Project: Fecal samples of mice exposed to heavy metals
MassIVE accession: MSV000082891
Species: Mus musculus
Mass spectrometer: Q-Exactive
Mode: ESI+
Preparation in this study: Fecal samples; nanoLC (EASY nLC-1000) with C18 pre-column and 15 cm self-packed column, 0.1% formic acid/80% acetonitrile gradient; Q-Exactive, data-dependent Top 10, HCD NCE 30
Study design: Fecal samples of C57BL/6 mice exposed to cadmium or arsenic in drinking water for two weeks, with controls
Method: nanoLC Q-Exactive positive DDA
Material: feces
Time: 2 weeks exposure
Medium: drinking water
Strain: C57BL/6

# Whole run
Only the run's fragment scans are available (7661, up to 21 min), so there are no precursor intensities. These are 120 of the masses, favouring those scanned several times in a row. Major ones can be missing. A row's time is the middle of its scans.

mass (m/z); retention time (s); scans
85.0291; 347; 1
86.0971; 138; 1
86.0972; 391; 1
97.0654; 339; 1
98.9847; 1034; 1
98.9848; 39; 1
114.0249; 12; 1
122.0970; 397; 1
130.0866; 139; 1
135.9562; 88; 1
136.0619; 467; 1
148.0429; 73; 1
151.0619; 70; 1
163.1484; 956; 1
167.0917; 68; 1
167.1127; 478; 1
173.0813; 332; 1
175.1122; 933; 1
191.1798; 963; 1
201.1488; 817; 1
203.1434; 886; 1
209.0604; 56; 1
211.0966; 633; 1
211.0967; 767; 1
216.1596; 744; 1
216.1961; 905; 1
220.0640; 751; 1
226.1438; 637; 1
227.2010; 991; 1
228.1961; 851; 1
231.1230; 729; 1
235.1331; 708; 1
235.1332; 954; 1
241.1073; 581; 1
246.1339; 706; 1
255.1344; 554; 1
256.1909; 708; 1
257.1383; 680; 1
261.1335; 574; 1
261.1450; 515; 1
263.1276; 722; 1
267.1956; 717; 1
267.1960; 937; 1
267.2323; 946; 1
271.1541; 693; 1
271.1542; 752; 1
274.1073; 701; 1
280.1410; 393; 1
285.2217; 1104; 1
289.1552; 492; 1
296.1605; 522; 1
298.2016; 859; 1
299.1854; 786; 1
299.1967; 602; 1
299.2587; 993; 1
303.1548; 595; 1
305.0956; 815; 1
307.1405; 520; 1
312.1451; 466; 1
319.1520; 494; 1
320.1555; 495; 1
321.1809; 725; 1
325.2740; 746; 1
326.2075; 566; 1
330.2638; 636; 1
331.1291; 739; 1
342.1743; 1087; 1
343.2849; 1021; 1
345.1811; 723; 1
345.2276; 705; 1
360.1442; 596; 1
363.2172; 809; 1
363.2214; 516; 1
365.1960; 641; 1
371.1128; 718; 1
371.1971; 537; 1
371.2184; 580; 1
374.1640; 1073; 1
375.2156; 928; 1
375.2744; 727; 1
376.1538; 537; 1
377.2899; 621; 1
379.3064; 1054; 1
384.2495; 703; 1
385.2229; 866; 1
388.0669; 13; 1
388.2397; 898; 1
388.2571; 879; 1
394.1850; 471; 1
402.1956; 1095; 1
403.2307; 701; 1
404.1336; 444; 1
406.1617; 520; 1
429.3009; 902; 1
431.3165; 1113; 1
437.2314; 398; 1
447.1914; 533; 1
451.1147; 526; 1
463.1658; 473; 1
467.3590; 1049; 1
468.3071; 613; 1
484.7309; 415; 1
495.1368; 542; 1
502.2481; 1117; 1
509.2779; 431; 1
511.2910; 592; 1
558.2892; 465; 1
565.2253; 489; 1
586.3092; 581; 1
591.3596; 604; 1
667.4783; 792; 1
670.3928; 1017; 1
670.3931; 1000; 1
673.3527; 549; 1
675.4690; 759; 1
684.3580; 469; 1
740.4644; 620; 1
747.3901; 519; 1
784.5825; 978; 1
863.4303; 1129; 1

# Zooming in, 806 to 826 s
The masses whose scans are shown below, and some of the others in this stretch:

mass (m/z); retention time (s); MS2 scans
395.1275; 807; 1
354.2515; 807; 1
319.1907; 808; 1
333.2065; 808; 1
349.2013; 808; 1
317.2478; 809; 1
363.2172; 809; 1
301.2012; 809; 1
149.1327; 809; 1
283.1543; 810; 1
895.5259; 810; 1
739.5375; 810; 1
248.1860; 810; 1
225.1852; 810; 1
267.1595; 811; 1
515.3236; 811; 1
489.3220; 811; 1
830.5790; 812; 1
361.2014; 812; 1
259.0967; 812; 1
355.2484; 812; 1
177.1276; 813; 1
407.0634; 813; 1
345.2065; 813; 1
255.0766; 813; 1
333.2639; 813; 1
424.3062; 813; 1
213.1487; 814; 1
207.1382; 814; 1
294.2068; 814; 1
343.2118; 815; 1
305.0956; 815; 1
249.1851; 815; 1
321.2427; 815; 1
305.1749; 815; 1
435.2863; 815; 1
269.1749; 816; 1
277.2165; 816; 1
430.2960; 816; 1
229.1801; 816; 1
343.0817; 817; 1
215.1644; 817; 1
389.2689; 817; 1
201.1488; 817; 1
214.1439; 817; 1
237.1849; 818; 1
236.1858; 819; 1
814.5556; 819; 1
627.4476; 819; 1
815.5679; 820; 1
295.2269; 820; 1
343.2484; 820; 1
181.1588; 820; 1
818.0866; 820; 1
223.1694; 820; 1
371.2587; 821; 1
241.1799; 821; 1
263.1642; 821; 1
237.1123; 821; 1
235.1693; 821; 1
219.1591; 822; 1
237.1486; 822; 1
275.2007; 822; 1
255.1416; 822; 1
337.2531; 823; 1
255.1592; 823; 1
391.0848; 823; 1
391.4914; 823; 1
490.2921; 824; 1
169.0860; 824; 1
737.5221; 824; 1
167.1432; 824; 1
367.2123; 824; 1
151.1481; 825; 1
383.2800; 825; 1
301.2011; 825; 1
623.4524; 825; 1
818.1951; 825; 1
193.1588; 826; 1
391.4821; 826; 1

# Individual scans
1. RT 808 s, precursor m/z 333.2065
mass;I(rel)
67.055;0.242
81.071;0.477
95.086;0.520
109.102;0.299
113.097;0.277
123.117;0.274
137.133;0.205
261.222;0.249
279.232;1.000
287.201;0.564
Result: Likely formula C20H28O4 ([M+H]+, ion C20H29O4+).
Fragment ions: m/z 287.201 C19H27O2+ loss of CH2O2; m/z 261.222 C18H29O+ loss of C2O3; m/z 137.133 C10H17+; m/z 123.117 C9H15+; m/z 113.097 C7H13O+; m/z 109.102 C8H13+; m/z 95.086 C7H11+; m/z 81.071 C6H9+; m/z 67.055 C5H7+
Structure candidates for C20H28O4 [M+H]+, most likely first: Gibberellin A12, C=C1CC23CC1CCC2C1(C)CCCC(C)(C(=O)O)C1C3C(=O)O 9%; pinusolidic acid, C=C1CCC2C(C)(C(=O)O)CCCC2(C)C1CCC1=CCOC1=O 3%; other 88%

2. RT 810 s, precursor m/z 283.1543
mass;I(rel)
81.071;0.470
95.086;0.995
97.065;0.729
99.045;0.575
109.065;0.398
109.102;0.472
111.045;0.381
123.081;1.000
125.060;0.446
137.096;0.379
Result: Likely formula C15H22O5 ([M+H]+, ion C15H23O5+).
Fragment ions: m/z 137.096 C9H13O+; m/z 125.060 C7H9O2+; m/z 123.081 C8H11O+; m/z 111.045 C6H7O2+; m/z 109.102 C8H13+; m/z 109.065 C7H9O+; m/z 99.045 C5H7O2+; m/z 97.065 C6H9O+; m/z 95.086 C7H11+; m/z 81.071 C6H9+
Structure candidates for C15H22O5 [M+H]+, most likely first: artemisinin, CC1CCC2C(C)C(=O)OC3OC4(C)CCC1C32OO4 11%; CC(C=CC1(O)C2(C)COC1(C)CC(O)C2)=CC(=O)O 5%; other 84%

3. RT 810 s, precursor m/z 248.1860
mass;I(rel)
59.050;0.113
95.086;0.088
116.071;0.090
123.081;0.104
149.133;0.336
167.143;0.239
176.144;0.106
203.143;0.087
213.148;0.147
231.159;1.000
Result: Ion formula C12H26NO4+; adduct and structure open.
Fragment ions: m/z 231.159 C12H23O4+ loss of NH3; m/z 176.144 C12H18N+; m/z 167.143 C11H19O+; m/z 149.133 C11H17+; m/z 123.081 C8H11O+; m/z 95.086 C7H11+; m/z 59.050 C3H7O+

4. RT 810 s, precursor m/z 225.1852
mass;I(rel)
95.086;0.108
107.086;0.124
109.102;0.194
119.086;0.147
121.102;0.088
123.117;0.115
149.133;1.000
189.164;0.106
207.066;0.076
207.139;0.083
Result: Likely formula C14H24O2 ([M+H]+, ion C14H25O2+).
Fragment ions: m/z 189.164 C14H21+ loss of 2 H2O; m/z 149.133 C11H17+ loss of C3H8O2; m/z 123.117 C9H15+; m/z 121.102 C9H13+; m/z 119.086 C9H11+; m/z 109.102 C8H13+; m/z 107.086 C8H11+; m/z 95.086 C7H11+

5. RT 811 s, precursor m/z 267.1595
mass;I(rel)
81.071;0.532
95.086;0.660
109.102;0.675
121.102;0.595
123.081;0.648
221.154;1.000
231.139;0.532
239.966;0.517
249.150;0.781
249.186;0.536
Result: Ion formula C15H23O4+; adduct and structure open.
Fragment ions: m/z 249.150 C15H21O3+ loss of H2O; m/z 231.139 C15H19O2+ loss of 2 H2O; m/z 221.154 C14H21O2+ loss of CH2O2; m/z 123.081 C8H11O+; m/z 121.102 C9H13+; m/z 109.102 C8H13+; m/z 95.086 C7H11+; m/z 81.071 C6H9+
Structure candidates, most likely first: Dihydroartemisinin, CC1CCC2C(C)C(O)OC3OC4(C)CCC1C32OO4 as [M+H-H2O]+ 10%; CC1=COC2OC3(C)CCC4C(C)CCC1C24OO3 as [M+H]+ 6%; Deoxyartemisinin, CC1CCC2C(C)C(=O)OC3OC4(C)CCC1C32O4 as [M+H]+ 5%; other 79%

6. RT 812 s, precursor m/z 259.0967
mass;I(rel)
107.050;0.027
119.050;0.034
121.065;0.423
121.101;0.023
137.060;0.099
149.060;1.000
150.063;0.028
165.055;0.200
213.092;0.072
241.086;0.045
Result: Ion formula C15H15O4+; adduct and structure open. Class: Stilbenes.
Fragment ions: m/z 241.086 C15H13O3+ loss of H2O; m/z 213.092 C14H13O2+ loss of CH2O2; m/z 165.055 C9H9O3+ loss of C6H6O; m/z 149.060 C9H9O2+; m/z 137.060 C8H9O2+; m/z 121.065 C8H9O+

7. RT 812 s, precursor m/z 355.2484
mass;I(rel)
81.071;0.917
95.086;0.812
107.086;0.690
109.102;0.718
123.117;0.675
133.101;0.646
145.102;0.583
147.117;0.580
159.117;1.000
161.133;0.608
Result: Tentative composition C20H35O5+.
Fragment ions: m/z 161.133 C12H17+; m/z 159.117 C12H15+; m/z 147.117 C11H15+; m/z 145.102 C11H13+; m/z 133.101 C10H13+; m/z 123.117 C9H15+; m/z 109.102 C8H13+; m/z 107.086 C8H11+; m/z 95.086 C7H11+; m/z 81.071 C6H9+

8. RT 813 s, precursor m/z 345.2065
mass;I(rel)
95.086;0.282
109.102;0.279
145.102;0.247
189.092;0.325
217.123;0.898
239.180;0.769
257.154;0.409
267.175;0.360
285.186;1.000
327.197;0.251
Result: Ion formula C21H29O4+; adduct and structure open.
Fragment ions: m/z 327.197 C21H27O3+ loss of H2O; m/z 285.186 C19H25O2+ loss of C2H4O2; m/z 267.175 C19H23O+ loss of C2H6O3; m/z 257.154 C17H21O2+ loss of C4H8O2; m/z 239.180 C18H23+; m/z 217.123 C14H17O2+; m/z 189.092 C12H13O2+; m/z 145.102 C11H13+; m/z 109.102 C8H13+; m/z 95.086 C7H11+

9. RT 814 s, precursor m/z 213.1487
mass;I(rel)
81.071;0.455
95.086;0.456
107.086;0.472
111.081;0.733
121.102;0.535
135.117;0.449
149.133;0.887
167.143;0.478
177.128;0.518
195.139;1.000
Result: Ion formula C12H21O3+; adduct and structure open.
Fragment ions: m/z 195.139 C12H19O2+ loss of H2O; m/z 177.128 C12H17O+ loss of 2 H2O; m/z 167.143 C11H19O+ loss of CH2O2; m/z 149.133 C11H17+ loss of CH2O2 + H2O; m/z 135.117 C10H15+ loss of C2H6O3; m/z 121.102 C9H13+ loss of C3H8O3; m/z 111.081 C7H11O+; m/z 107.086 C8H11+; m/z 95.086 C7H11+; m/z 81.071 C6H9+

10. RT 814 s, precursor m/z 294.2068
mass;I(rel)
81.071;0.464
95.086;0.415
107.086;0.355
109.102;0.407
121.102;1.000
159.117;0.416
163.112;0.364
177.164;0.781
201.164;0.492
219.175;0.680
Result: Ion formula C17H28NO3+; adduct and structure open.
Fragment ions: m/z 219.175 C15H23O+ loss of C2H5NO2; m/z 201.164 C15H21+ loss of C2H7NO3; m/z 177.164 C13H21+; m/z 163.112 C11H15O+; m/z 159.117 C12H15+; m/z 121.102 C9H13+; m/z 109.102 C8H13+; m/z 107.086 C8H11+; m/z 95.086 C7H11+; m/z 81.071 C6H9+

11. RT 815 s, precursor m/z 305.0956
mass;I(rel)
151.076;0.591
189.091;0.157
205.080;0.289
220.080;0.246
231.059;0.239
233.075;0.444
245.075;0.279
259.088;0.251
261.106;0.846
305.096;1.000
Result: Likely formula C15H16N2O3S ([M+H]+, ion C15H17N2O3S+).
Fragment ions: m/z 305.096 C15H17N2O3S+ precursor; m/z 261.106 C14H17N2OS+ loss of CO2; m/z 245.075 C13H13N2OS+ loss of C2H4O2; m/z 233.075 C12H13N2OS+ loss of C3H4O2; m/z 231.059 C12H11N2OS+ loss of C3H6O2; m/z 220.080 C12H14NOS+ loss of C3H3NO2; m/z 205.080 C11H13N2S+; m/z 151.076 C9H11O2+

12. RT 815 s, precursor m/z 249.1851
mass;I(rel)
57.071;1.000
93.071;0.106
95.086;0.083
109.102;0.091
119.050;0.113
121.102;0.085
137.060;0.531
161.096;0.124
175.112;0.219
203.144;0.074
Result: Ion formula C16H25O2+; adduct and structure open.
Fragment ions: m/z 203.144 C14H19O+ loss of C2H6O; m/z 175.112 C12H15O+ loss of C4H10O; m/z 161.096 C11H13O+ loss of C5H12O; m/z 137.060 C8H9O2+; m/z 121.102 C9H13+; m/z 119.050 C8H7O+; m/z 109.102 C8H13+; m/z 95.086 C7H11+; m/z 93.071 C7H9+; m/z 57.071 C4H9+

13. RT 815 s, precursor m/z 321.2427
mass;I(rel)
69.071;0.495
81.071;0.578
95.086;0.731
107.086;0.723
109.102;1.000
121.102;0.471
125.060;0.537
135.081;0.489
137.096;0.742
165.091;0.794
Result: Likely formula C20H32O3 ([M+H]+, ion C20H33O3+).
Fragment ions: m/z 165.091 C10H13O2+; m/z 137.096 C9H13O+; m/z 135.081 C9H11O+; m/z 125.060 C7H9O2+; m/z 121.102 C9H13+; m/z 109.102 C8H13+; m/z 107.086 C8H11+; m/z 95.086 C7H11+; m/z 81.071 C6H9+; m/z 69.071 C5H9+

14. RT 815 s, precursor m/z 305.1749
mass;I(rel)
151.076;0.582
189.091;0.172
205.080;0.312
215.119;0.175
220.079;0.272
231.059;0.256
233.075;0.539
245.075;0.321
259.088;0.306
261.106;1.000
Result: Likely formula C18H24O4 ([M+H]+, ion C18H25O4+). Much of the strong signal is not assigned to this ion.

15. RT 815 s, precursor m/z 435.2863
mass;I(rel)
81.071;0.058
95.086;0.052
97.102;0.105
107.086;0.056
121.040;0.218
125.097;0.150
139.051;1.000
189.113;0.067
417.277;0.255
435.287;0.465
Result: Likely formula C24H38N2O5 ([M+H]+, ion C24H39N2O5+).
Fragment ions: m/z 435.287 C24H39N2O5+ precursor; m/z 417.277 C24H37N2O4+ loss of H2O; m/z 189.113 C9H17O4+; m/z 139.051 C6H7N2O2+; m/z 125.097 C8H13O+; m/z 121.040 C6H5N2O+; m/z 107.086 C8H11+; m/z 97.102 C7H13+; m/z 95.086 C7H11+; m/z 81.071 C6H9+

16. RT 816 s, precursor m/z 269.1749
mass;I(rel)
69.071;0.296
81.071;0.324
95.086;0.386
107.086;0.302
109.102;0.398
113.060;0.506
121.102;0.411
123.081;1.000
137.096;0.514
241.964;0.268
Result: Ion formula C15H25O4+; adduct and structure open.
Fragment ions: m/z 137.096 C9H13O+; m/z 123.081 C8H11O+; m/z 121.102 C9H13+; m/z 113.060 C6H9O2+; m/z 109.102 C8H13+; m/z 107.086 C8H11+; m/z 95.086 C7H11+; m/z 81.071 C6H9+; m/z 69.071 C5H9+

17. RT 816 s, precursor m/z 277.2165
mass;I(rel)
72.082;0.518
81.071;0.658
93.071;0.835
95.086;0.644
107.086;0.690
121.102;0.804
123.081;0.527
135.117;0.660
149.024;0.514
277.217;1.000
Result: Ion formula C18H29O2+; adduct and structure open.
Fragment ions: m/z 277.217 C18H29O2+ precursor; m/z 135.117 C10H15+; m/z 123.081 C8H11O+; m/z 121.102 C9H13+; m/z 107.086 C8H11+; m/z 95.086 C7H11+; m/z 93.071 C7H9+; m/z 81.071 C6H9+

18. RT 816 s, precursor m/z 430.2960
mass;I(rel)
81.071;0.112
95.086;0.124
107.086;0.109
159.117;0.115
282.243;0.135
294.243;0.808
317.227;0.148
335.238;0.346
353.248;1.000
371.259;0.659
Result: Tentative composition C26H40NO4+. Another ion of the same compound would help confirm this.
Fragment ions: m/z 371.259 C24H35O3+ loss of C2H5NO; m/z 353.248 C24H33O2+ loss of C2H7NO2; m/z 335.238 C24H31O+; m/z 317.227 C24H29+; m/z 294.243 C18H32NO2+; m/z 282.243 C17H32NO2+; m/z 159.117 C12H15+; m/z 107.086 C8H11+; m/z 95.086 C7H11+; m/z 81.071 C6H9+

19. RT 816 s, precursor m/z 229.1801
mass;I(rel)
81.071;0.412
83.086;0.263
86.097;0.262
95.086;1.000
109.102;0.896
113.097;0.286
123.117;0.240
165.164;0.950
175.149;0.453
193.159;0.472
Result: Level 4: C13H24O3 | [M+H]+.
Fragment ions: m/z 193.159 C13H21O+ loss of 2 H2O; m/z 175.149 C13H19+ loss of 3 H2O; m/z 165.164 C12H21+ loss of CH2O2 + H2O; m/z 123.117 C9H15+; m/z 113.097 C7H13O+; m/z 109.102 C8H13+; m/z 95.086 C7H11+; m/z 83.086 C6H11+; m/z 81.071 C6H9+

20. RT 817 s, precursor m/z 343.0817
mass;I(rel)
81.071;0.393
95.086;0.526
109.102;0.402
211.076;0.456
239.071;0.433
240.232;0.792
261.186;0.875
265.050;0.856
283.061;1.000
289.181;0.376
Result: Likely formula C18H14O7 ([M+H]+, ion C18H15O7+).

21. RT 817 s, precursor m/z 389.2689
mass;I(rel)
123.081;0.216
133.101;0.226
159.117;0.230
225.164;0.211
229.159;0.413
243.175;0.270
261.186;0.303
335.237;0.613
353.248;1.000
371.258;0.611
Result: Ion formula C24H37O4+; adduct and structure open. Class: Steroids and steroid derivatives. May be an in-source fragment.
Fragment ions: m/z 371.258 C24H35O3+ loss of H2O; m/z 353.248 C24H33O2+ loss of 2 H2O; m/z 335.237 C24H31O+ loss of 3 H2O; m/z 261.186 C17H25O2+; m/z 243.175 C17H23O+; m/z 229.159 C16H21O+; m/z 225.164 C17H21+; m/z 159.117 C12H15+; m/z 133.101 C10H13+; m/z 123.081 C8H11O+

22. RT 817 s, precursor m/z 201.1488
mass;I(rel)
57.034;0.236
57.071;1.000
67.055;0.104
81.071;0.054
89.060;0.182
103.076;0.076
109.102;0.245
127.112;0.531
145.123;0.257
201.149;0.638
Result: Ion formula C11H21O3+; adduct and structure open.
Fragment ions: m/z 201.149 C11H21O3+ precursor; m/z 145.123 C8H17O2+ loss of C3H4O; m/z 127.112 C8H15O+ loss of C3H6O2; m/z 109.102 C8H13+ loss of C3H8O3; m/z 103.076 C5H11O2+ loss of C6H10O; m/z 81.071 C6H9+; m/z 67.055 C5H7+; m/z 57.071 C4H9+; m/z 57.034 C3H5O+

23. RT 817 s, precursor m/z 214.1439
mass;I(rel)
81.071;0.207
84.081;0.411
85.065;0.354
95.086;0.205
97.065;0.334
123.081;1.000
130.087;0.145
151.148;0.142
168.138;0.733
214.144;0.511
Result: Likely formula C11H19NO3 ([M+H]+, ion C11H20NO3+).
Fragment ions: m/z 214.144 C11H20NO3+ precursor; m/z 168.138 C10H18NO+ loss of CH2O2; m/z 130.087 C6H12NO2+ loss of C5H8O; m/z 123.081 C8H11O+ loss of C3H9NO2; m/z 97.065 C6H9O+; m/z 95.086 C7H11+; m/z 85.065 C5H9O+; m/z 84.081 C5H10N+; m/z 81.071 C6H9+

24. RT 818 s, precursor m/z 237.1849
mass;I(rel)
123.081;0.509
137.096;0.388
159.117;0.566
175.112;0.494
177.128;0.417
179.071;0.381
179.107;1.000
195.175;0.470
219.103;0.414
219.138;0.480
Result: Likely formula C15H24O2 ([M+H]+, ion C15H25O2+).
Fragment ions: m/z 195.175 C13H23O+ loss of C2H2O; m/z 179.107 C11H15O2+ loss of C4H10; m/z 177.128 C12H17O+ loss of C3H8O; m/z 175.112 C12H15O+; m/z 159.117 C12H15+; m/z 137.096 C9H13O+; m/z 123.081 C8H11O+

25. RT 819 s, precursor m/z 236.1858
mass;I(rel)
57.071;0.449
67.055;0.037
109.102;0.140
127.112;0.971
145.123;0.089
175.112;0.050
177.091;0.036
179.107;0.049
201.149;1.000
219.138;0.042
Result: Ion formula C11H26NO4+; adduct and structure open.
Fragment ions: m/z 201.149 C11H21O3+ loss of H2O + NH3; m/z 145.123 C8H17O2+ loss of C3H9NO2; m/z 127.112 C8H15O+; m/z 109.102 C8H13+; m/z 57.071 C4H9+

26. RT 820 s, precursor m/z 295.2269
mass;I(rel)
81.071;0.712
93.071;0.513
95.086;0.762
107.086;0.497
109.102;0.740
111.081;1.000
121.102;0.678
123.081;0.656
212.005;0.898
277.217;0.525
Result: Ion formula C18H31O3+; adduct and structure open.
Fragment ions: m/z 277.217 C18H29O2+ loss of H2O; m/z 123.081 C8H11O+; m/z 121.102 C9H13+; m/z 111.081 C7H11O+; m/z 109.102 C8H13+; m/z 107.086 C8H11+; m/z 95.086 C7H11+; m/z 93.071 C7H9+; m/z 81.071 C6H9+

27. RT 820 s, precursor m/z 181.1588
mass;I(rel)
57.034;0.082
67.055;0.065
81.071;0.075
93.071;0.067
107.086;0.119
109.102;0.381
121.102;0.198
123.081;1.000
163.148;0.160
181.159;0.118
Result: Ion formula C12H21O+; adduct and structure open.
Fragment ions: m/z 181.159 C12H21O+ precursor; m/z 163.148 C12H19+ loss of H2O; m/z 123.081 C8H11O+ loss of C4H10; m/z 121.102 C9H13+ loss of C3H8O; m/z 109.102 C8H13+ loss of C4H8O; m/z 107.086 C8H11+ loss of C4H10O; m/z 93.071 C7H9+ loss of C5H12O; m/z 81.071 C6H9+; m/z 67.055 C5H7+; m/z 57.034 C3H5O+

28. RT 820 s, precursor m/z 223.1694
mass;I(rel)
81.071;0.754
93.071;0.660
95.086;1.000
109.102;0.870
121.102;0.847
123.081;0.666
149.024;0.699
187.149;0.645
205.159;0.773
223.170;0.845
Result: Ion formula C14H23O2+; adduct and structure open.
Fragment ions: m/z 223.170 C14H23O2+ precursor; m/z 205.159 C14H21O+ loss of H2O; m/z 187.149 C14H19+ loss of 2 H2O; m/z 123.081 C8H11O+; m/z 121.102 C9H13+; m/z 109.102 C8H13+; m/z 95.086 C7H11+; m/z 93.071 C7H9+; m/z 81.071 C6H9+

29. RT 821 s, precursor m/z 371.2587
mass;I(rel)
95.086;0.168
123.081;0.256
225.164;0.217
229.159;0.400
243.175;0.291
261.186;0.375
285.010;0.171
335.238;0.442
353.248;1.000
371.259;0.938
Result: Ion formula C24H35O3+; adduct and structure open. Class: Steroids and steroid derivatives.
Fragment ions: m/z 371.259 C24H35O3+ precursor; m/z 353.248 C24H33O2+ loss of H2O; m/z 335.238 C24H31O+ loss of 2 H2O; m/z 261.186 C17H25O2+; m/z 243.175 C17H23O+; m/z 229.159 C16H21O+; m/z 225.164 C17H21+; m/z 123.081 C8H11O+; m/z 95.086 C7H11+

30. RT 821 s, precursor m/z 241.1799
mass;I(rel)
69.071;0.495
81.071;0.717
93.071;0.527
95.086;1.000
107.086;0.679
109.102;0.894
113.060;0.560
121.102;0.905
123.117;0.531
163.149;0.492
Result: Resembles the [M+H-H2O]+ spectrum of 8-hydroxy-8-(3-octyloxiran-2-yl)octanoic acid (CCCCCCCCC1OC1C(O)CCCCCCC(=O)O, m/z 297.2424); the precursor differs by -C4H8. Ion formula C14H25O3+. The scaffold is a hypothesis.
Fragment ions: m/z 123.117 C9H15+; m/z 121.102 C9H13+; m/z 109.102 C8H13+; m/z 107.086 C8H11+; m/z 95.086 C7H11+; m/z 93.071 C7H9+; m/z 81.071 C6H9+; m/z 69.071 C5H9+

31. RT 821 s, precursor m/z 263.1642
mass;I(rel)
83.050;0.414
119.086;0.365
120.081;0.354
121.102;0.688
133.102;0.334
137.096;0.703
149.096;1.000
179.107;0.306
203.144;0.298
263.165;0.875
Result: Best formula C16H22O3 as [M+H]+; not identified further.
Fragment ions: m/z 263.165 C16H23O3+ precursor; m/z 203.144 C14H19O+ loss of C2H4O2; m/z 179.107 C11H15O2+ loss of C5H8O; m/z 149.096 C10H13O+; m/z 137.096 C9H13O+; m/z 133.102 C10H13+; m/z 121.102 C9H13+; m/z 119.086 C9H11+; m/z 83.050 C5H7O+

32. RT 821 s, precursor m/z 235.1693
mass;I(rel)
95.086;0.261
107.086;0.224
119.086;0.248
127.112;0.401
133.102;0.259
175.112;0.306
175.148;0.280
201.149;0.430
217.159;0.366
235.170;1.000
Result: Ion formula C15H23O2+; adduct and structure open.
Fragment ions: m/z 235.170 C15H23O2+ precursor; m/z 217.159 C15H21O+ loss of H2O; m/z 175.148 C13H19+ loss of C2H4O2; m/z 175.112 C12H15O+ loss of C3H8O; m/z 133.102 C10H13+; m/z 127.112 C8H15O+; m/z 119.086 C9H11+; m/z 107.086 C8H11+; m/z 95.086 C7H11+

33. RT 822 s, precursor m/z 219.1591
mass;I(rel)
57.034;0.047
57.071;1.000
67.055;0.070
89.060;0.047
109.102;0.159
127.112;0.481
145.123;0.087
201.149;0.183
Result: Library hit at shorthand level: MG 8:0 | C11H22O4 | [M+H]+. Class: monoacylglycerol.
Fragment ions: m/z 201.149 C11H21O3+ loss of H2O; m/z 145.123 C8H17O2+ loss of C3H6O2; m/z 127.112 C8H15O+ loss of C3H8O3; m/z 109.102 C8H13+; m/z 89.060 C4H9O2+; m/z 67.055 C5H7+; m/z 57.071 C4H9+; m/z 57.034 C3H5O+

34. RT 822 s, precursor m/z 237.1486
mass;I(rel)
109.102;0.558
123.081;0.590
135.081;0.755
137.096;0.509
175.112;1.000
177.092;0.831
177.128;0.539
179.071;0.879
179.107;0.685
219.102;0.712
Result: Likely formula C14H20O3 ([M+H]+, ion C14H21O3+).
Fragment ions: m/z 179.107 C11H15O2+ loss of C3H6O; m/z 179.071 C10H11O3+ loss of C4H10; m/z 177.128 C12H17O+ loss of C2H4O2; m/z 177.092 C11H13O2+ loss of C3H8O; m/z 175.112 C12H15O+ loss of C2H6O2; m/z 137.096 C9H13O+; m/z 135.081 C9H11O+; m/z 123.081 C8H11O+; m/z 109.102 C8H13+

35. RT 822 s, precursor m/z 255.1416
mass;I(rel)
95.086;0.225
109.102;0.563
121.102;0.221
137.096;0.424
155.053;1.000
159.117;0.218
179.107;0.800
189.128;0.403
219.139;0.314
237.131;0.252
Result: Ion formula C14H23O2S+; adduct and structure open.
Fragment ions: m/z 237.131 C14H21OS+ loss of H2O; m/z 219.139 C14H19O2+; m/z 189.128 C13H17O+; m/z 179.107 C11H15O2+ loss of C3H8S; m/z 159.117 C12H15+; m/z 155.053 C8H11OS+; m/z 137.096 C9H13O+; m/z 121.102 C9H13+; m/z 109.102 C8H13+; m/z 95.086 C7H11+

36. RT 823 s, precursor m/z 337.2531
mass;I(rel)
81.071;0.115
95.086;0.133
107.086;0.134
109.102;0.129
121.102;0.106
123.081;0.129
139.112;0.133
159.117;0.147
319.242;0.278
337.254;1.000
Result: Tentative composition C24H33O+.
Fragment ions: m/z 337.254 C24H33O+ precursor; m/z 319.242 C24H31+ loss of H2O; m/z 159.117 C12H15+; m/z 139.112 C9H15O+; m/z 123.081 C8H11O+; m/z 121.102 C9H13+; m/z 109.102 C8H13+; m/z 107.086 C8H11+; m/z 95.086 C7H11+; m/z 81.071 C6H9+

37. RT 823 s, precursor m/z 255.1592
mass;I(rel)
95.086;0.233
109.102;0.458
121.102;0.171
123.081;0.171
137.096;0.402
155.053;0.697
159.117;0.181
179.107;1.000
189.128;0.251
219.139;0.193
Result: Likely formula C14H22O4 ([M+H]+, ion C14H23O4+). A better scan would help confirm this.
Fragment ions: m/z 219.139 C14H19O2+ loss of 2 H2O; m/z 189.128 C13H17O+; m/z 179.107 C11H15O2+ loss of C3H8O2; m/z 159.117 C12H15+; m/z 137.096 C9H13O+; m/z 123.081 C8H11O+; m/z 121.102 C9H13+; m/z 109.102 C8H13+; m/z 95.086 C7H11+

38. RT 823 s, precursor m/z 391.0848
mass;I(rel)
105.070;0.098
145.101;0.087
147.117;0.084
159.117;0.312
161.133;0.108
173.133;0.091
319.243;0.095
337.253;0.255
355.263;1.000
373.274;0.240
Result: Fragments with one fitting formula: 173.133 C13H17+, 161.133 C12H17+, 159.117 C12H15+, 147.117 C11H15+, 145.101 C11H13+, 105.070 C8H9+.

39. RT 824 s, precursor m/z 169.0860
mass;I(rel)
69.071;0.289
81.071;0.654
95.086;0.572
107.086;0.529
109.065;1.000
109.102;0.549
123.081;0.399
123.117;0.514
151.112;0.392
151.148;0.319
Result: Likely formula C9H12O3 ([M+H]+, ion C9H13O3+). A better scan would help confirm this.
Fragment ions: m/z 123.081 C8H11O+ loss of CH2O2; m/z 109.065 C7H9O+ loss of C2H4O2; m/z 107.086 C8H11+ loss of CH2O3; m/z 95.086 C7H11+ loss of C2H2O3; m/z 81.071 C6H9+ loss of C3H4O3; m/z 69.071 C5H9+

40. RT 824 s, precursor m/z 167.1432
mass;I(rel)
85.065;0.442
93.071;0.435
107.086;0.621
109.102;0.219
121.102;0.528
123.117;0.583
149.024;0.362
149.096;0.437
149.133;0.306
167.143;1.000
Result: Ion formula C11H19O+; adduct and structure open.
Fragment ions: m/z 167.143 C11H19O+ precursor; m/z 149.133 C11H17+ loss of H2O; m/z 123.117 C9H15+ loss of C2H4O; m/z 121.102 C9H13+ loss of C2H6O; m/z 109.102 C8H13+ loss of C3H6O; m/z 107.086 C8H11+ loss of C3H8O; m/z 93.071 C7H9+ loss of C4H10O; m/z 85.065 C5H9O+ loss of C6H10

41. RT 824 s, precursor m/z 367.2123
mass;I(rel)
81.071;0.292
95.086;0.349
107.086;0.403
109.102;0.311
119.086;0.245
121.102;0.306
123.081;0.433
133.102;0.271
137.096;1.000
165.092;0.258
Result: Tentative composition C20H31O6+.
Fragment ions: m/z 165.092 C10H13O2+; m/z 137.096 C9H13O+; m/z 133.102 C10H13+; m/z 123.081 C8H11O+; m/z 121.102 C9H13+; m/z 119.086 C9H11+; m/z 109.102 C8H13+; m/z 107.086 C8H11+; m/z 95.086 C7H11+; m/z 81.071 C6H9+

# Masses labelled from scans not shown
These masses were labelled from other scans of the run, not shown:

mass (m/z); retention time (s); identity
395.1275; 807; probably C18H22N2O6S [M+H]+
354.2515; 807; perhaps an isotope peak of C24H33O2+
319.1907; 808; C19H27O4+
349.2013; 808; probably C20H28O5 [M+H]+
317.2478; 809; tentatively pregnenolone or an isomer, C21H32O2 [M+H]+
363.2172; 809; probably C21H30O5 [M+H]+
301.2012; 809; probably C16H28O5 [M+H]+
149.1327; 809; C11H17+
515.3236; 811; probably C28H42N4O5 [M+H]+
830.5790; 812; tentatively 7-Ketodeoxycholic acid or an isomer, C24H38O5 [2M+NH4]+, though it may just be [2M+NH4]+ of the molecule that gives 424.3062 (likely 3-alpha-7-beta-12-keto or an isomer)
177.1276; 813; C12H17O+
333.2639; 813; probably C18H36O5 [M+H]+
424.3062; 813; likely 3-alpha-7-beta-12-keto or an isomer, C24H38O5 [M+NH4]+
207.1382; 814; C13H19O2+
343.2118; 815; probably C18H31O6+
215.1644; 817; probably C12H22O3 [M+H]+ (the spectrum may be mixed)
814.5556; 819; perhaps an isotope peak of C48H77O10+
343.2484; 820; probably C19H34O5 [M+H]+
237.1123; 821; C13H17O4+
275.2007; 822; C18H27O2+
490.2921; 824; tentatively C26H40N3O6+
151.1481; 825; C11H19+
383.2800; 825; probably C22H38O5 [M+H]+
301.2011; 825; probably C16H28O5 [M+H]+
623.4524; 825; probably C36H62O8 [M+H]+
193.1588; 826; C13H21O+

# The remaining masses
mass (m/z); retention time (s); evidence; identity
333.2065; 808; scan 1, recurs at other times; probably C20H28O4 [M+H]+ (perhaps background, or a peak's tail)
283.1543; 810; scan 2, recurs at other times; probably C15H22O5 [M+H]+ (perhaps background, or a peak's tail)
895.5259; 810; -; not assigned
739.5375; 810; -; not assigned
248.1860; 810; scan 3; C12H26NO4+
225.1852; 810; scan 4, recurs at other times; probably C14H24O2 [M+H]+ (perhaps background, or a peak's tail)
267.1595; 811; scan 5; C15H23O4+
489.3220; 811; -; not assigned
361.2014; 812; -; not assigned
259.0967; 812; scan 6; C15H15O4+
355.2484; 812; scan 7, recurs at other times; tentatively C20H35O5+ (perhaps background, or a peak's tail)
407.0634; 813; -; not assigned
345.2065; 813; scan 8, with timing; probably [M+H-H2O]+ of the molecule that gives 363.2172 (C21H30O5)
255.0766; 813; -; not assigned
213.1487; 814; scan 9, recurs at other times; C12H21O3+ (perhaps background, or a peak's tail)
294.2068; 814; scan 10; C17H28NO3+
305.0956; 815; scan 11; probably C15H16N2O3S [M+H]+
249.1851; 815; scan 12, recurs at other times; C16H25O2+ (perhaps background, or a peak's tail)
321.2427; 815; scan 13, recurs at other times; probably C20H32O3 [M+H]+ (perhaps background, or a peak's tail)
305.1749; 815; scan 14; probably C18H24O4 [M+H]+ (the spectrum may be mixed)
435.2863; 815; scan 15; probably C24H38N2O5 [M+H]+
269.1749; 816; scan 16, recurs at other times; C15H25O4+ (perhaps background, or a peak's tail)
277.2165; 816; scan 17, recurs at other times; C18H29O2+ (perhaps background, or a peak's tail)
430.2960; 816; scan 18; tentatively C26H40NO4+
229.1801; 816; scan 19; probably C13H24O3 [M+H]+
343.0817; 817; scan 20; probably C18H14O7 [M+H]+
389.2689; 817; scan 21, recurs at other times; C24H37O4+ (perhaps background, or a peak's tail)
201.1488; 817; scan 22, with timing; probably [M+H-H2O]+ of the molecule that gives 219.1591 (putatively MG 8:0)
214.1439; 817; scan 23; probably C11H19NO3 [M+H]+
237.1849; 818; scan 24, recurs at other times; probably C15H24O2 [M+H]+ (perhaps background, or a peak's tail)
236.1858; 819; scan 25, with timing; probably [M+NH4]+ of the molecule that gives 219.1591 (putatively MG 8:0)
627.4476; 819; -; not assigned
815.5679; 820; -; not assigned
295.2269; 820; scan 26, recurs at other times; C18H31O3+ (perhaps background, or a peak's tail)
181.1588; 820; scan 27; C12H21O+
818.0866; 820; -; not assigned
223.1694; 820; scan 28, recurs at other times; C14H23O2+ (perhaps background, or a peak's tail)
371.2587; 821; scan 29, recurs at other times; C24H35O3+ (perhaps background, or a peak's tail)
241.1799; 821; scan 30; C14H25O3+
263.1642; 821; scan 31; probably C16H22O3 [M+H]+
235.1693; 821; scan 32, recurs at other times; C15H23O2+ (perhaps background, or a peak's tail)
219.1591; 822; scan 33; putatively MG 8:0, C11H22O4 [M+H]+
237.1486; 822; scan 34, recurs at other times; probably C14H20O3 [M+H]+ (perhaps background, or a peak's tail)
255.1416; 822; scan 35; C14H23O2S+
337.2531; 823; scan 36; tentatively C24H33O+
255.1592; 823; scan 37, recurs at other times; probably C14H22O4 [M+H]+ (perhaps background, or a peak's tail)
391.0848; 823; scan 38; not assigned
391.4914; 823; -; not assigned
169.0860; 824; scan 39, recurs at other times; probably C9H12O3 [M+H]+ (perhaps background, or a peak's tail)
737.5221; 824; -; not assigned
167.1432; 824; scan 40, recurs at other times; C11H19O+ (perhaps background, or a peak's tail)
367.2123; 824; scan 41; tentatively C20H31O6+
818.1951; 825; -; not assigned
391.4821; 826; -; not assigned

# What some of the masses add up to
- At 809 s, 2 masses probably come from one molecule, C21H30O5: 363.2172 [M+H]+ and 345.2065 [M+H-H2O]+.
- At 822 s, 3 masses probably come from one molecule, putatively MG 8:0 (C11H22O4): 219.1591 [M+H]+, 236.1858 [M+NH4]+ and 201.1488 [M+H-H2O]+.